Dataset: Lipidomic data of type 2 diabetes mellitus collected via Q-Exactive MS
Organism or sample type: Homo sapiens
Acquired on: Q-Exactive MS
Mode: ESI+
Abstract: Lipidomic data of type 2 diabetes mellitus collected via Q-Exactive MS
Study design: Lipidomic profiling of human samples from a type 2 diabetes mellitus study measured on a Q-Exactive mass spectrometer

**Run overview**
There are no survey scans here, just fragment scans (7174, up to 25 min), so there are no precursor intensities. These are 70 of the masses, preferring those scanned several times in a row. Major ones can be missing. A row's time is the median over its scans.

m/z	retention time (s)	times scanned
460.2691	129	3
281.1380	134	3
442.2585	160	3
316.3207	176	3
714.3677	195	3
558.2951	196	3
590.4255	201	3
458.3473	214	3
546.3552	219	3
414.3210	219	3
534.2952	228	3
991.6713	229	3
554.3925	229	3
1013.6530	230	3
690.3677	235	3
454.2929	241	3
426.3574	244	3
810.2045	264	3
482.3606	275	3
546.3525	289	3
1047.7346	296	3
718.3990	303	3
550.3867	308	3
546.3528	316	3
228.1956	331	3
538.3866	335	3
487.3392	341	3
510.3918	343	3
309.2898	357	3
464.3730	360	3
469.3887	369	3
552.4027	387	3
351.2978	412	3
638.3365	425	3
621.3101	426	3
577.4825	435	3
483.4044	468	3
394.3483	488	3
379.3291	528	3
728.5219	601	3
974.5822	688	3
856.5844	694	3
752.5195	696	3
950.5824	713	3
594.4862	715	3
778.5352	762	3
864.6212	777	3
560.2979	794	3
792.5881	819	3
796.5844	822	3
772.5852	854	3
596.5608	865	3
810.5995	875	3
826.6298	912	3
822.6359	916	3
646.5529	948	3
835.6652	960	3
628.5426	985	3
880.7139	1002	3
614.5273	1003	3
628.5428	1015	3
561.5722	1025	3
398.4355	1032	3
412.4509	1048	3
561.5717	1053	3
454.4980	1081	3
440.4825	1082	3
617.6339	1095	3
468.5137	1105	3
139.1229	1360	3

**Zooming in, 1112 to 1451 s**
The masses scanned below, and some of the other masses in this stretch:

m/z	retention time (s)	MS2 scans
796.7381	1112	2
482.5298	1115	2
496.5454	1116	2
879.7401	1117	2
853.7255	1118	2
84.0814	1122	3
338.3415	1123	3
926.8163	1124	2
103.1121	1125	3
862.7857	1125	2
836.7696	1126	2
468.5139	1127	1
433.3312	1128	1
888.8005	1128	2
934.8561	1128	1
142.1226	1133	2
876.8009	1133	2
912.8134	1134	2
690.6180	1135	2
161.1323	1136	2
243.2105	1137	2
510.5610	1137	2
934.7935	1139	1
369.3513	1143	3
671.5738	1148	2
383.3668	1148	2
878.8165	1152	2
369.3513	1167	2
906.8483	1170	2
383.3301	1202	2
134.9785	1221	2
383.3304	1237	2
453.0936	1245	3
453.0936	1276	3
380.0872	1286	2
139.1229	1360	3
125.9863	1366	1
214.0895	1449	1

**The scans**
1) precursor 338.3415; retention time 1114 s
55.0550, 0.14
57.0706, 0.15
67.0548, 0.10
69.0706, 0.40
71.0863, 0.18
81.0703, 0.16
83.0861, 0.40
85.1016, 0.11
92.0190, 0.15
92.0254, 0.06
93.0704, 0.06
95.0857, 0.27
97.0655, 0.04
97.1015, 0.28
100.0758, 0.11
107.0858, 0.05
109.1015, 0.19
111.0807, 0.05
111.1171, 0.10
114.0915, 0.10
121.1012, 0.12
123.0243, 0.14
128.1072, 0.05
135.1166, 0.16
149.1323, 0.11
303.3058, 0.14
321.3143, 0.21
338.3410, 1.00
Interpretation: A weak lead: FA 22:1 amide, C22H43NO, [M+H]+. Estimated probability 0.57.
Peak formulas, by exact mass: 338.3410 precursor | 303.3058 C22H39+ | 149.1323 C11H17+ | 135.1166 C10H15+ | 128.1072 C7H14NO+ | 121.1012 C9H13+ | 114.0915 C6H12NO+ | 111.1171 C8H15+ | 111.0807 C7H11O+ | 109.1015 C8H13+ | 107.0858 C8H11+ | 100.0758 C5H10NO+ | 97.1015 C7H13+ | 97.0655 C6H9O+ | 95.0857 C7H11+ | 93.0704 C7H9+ | 85.1016 C6H13+ | 83.0861 C6H11+ | 81.0703 C6H9+ | 71.0863 C5H11+ | 69.0706 C5H9+ | 67.0548 C5H7+ | 57.0706 C4H9+ | 55.0550 C4H7+

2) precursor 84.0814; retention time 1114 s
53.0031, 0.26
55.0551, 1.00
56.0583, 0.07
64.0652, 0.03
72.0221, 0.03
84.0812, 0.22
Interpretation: Tentative composition C5H10N+. Estimated probability 0.85.
Peak formulas, by exact mass: 84.0812 precursor | 55.0551 C4H7+

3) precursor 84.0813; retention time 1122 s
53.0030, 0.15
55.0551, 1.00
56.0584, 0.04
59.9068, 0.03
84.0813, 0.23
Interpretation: Tentative composition C5H10N+. Estimated probability 0.85.
Peak formulas, by exact mass: 84.0813 precursor | 55.0551 C4H7+

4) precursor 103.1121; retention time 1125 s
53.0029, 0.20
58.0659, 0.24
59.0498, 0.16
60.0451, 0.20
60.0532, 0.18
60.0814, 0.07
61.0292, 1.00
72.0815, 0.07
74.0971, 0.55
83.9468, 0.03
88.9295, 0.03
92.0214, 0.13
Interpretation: By mass alone: 74.0971 C4H12N+, 72.0815 C4H10N+, 60.0814 C3H10N+, 59.0498 C3H7O+.

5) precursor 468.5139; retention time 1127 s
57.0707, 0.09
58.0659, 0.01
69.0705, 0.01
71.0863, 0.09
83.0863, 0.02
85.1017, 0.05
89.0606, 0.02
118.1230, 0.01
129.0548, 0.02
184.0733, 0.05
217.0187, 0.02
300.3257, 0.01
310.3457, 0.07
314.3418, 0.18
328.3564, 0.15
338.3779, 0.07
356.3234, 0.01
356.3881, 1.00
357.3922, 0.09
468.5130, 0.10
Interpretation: The ion is C31H66NO+.

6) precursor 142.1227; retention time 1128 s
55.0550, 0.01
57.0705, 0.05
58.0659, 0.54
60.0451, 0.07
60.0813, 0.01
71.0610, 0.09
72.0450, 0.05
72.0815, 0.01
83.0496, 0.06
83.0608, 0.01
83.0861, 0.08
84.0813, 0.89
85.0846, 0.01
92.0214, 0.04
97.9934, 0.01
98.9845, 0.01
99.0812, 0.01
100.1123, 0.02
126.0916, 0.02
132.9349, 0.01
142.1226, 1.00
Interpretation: Ion C8H16NO+, likely [M+H]+ of C8H15NO; structure open. Estimated probability 0.72.
Peak formulas, by exact mass: 142.1226 precursor | 84.0813 C5H10N+ | 83.0861 C6H11+ | 83.0496 C5H7O+ | 72.0450 C3H6NO+ | 60.0451 C2H6NO+ | 58.0659 C3H8N+ | 57.0705 C4H9+

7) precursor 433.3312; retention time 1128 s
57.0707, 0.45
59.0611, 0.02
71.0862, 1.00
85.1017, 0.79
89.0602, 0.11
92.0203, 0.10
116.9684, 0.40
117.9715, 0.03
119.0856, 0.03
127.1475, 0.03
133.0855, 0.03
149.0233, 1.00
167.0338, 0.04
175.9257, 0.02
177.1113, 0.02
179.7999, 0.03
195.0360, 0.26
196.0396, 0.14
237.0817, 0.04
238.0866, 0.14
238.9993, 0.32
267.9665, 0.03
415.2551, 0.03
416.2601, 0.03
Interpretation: Ion C27H45O4+, likely [M+H]+ of C27H44O4; structure open. Estimated probability 0.87. Class: Benzene and substituted derivatives.
Ranked candidates for C27H44O4 [M+H]+: CC(C)CCCCCCCOC(=O)c1ccccc1C(=O)OCCCCCCC(C)C, p=14% | 2-O-decyl 1-O-nonyl benzene-1,2-dicarboxylate, CCCCCCCCCCOC(=O)c1ccccc1C(=O)OCCCCCCCCC, p=9% | none of these, p=77%
Peak formulas, by exact mass: 167.0338 C8H7O4+ | 149.0233 C8H5O3+ | 85.1017 C6H13+ | 71.0862 C5H11+ | 57.0707 C4H9+

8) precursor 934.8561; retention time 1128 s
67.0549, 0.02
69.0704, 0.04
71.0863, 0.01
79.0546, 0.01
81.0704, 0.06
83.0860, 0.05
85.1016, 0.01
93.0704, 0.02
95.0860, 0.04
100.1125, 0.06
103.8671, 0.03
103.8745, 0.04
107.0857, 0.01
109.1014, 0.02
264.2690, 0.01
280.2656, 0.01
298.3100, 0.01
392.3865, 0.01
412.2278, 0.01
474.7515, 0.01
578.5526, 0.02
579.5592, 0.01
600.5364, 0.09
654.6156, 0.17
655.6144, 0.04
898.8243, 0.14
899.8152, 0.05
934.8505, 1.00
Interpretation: By mass alone: 109.1014 C8H13+, 107.0857 C8H11+, 100.1125 C6H14N+, 95.0860 C7H11+, 93.0704 C7H9+, 85.1016 C6H13+, 83.0860 C6H11+, 81.0704 C6H9+, 79.0546 C6H7+, 71.0863 C5H11+, 69.0704 C5H9+, 67.0549 C5H7+.

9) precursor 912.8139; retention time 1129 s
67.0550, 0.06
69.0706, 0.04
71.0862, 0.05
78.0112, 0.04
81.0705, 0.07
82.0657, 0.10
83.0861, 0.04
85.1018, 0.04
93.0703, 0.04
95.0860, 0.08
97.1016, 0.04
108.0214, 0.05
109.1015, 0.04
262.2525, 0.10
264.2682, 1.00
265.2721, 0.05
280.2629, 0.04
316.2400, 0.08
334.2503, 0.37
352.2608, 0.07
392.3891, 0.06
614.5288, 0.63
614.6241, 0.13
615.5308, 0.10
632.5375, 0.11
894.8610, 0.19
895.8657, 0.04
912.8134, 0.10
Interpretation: By mass alone: 95.0860 C7H11+, 82.0657 C5H8N+, 81.0705 C6H9+, 71.0862 C5H11+, 67.0550 C5H7+.

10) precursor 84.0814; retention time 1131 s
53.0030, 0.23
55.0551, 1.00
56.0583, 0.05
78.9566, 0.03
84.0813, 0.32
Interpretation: Tentative composition C5H10N+. Estimated probability 0.85.
Peak formulas, by exact mass: 84.0813 precursor | 55.0551 C4H7+

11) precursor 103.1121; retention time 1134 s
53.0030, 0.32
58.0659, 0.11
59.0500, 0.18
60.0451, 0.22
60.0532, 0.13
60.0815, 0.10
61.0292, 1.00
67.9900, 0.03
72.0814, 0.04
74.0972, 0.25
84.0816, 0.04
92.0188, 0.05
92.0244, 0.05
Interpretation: By mass alone: 74.0972 C4H12N+, 60.0815 C3H10N+.

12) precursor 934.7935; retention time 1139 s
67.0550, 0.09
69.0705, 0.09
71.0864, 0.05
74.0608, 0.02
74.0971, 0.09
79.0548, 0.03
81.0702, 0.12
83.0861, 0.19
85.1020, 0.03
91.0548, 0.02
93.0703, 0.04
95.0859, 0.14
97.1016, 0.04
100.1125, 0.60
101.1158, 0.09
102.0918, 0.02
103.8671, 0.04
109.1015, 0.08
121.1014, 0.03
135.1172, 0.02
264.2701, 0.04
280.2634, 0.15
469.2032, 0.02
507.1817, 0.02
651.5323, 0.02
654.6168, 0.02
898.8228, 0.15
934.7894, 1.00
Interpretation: By mass alone: 109.1015 C8H13+, 100.1125 C6H14N+, 97.1016 C7H13+, 95.0859 C7H11+, 93.0703 C7H9+, 83.0861 C6H11+, 81.0702 C6H9+, 74.0971 C4H12N+, 69.0705 C5H9+, 67.0550 C5H7+.

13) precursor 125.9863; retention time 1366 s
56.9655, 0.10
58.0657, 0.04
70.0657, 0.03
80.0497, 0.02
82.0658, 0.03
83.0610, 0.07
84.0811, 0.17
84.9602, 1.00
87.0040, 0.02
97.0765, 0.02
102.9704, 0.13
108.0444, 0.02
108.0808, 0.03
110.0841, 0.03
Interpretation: Reads as inorganic or metal-containing ion. Estimated probability 0.80.

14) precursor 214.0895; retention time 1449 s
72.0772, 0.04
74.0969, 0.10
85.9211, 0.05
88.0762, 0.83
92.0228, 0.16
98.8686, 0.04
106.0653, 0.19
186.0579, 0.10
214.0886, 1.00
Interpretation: Losses from the precursor: C2H4 to 186.0579. Tentative formulas, best first: C10H16NO2S+ 0.75. If right, neutral C10H15NO2S, [M+H]+. Under C10H16NO2S+: peaks explained: 186.0579 C8H12NO2S+, 106.0653 C7H8N+, 88.0762 C4H10NO+, 74.0969 C4H12N+.

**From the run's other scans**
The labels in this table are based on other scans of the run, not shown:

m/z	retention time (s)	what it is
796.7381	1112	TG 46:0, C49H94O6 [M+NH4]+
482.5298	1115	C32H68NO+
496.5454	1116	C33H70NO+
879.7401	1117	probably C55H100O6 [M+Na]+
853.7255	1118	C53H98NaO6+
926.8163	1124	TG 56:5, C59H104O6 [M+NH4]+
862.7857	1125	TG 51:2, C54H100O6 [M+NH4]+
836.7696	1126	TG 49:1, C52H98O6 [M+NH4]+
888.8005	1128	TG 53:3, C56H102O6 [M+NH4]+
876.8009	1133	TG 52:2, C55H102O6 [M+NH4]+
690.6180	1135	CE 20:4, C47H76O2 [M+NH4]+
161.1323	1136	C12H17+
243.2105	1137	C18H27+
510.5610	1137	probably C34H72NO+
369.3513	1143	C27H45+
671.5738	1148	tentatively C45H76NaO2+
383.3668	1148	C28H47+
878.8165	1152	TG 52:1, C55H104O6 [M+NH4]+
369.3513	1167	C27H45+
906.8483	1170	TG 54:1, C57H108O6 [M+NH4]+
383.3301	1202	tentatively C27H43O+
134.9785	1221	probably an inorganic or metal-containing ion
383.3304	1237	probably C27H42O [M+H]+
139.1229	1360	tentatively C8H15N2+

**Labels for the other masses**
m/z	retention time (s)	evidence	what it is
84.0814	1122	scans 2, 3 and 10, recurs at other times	tentatively C5H10N+ (perhaps background, or a peak's tail)
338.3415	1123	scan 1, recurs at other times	tentatively FA 22:1 amide, C22H43NO [M+H]+, usually a lab contaminant (perhaps background, or a peak's tail)
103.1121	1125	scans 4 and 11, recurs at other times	unlabelled (perhaps background, or a peak's tail)
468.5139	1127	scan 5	probably C31H66NO+
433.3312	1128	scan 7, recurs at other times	probably C27H44O4 [M+H]+ (perhaps background, or a peak's tail)
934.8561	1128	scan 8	unlabelled
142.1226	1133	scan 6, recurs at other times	probably C8H15NO [M+H]+ (perhaps background, or a peak's tail)
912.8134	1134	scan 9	unlabelled
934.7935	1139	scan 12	unlabelled
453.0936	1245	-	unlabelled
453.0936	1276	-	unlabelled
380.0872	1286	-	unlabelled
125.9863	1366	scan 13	probably an inorganic or metal-containing ion
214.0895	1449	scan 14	unlabelled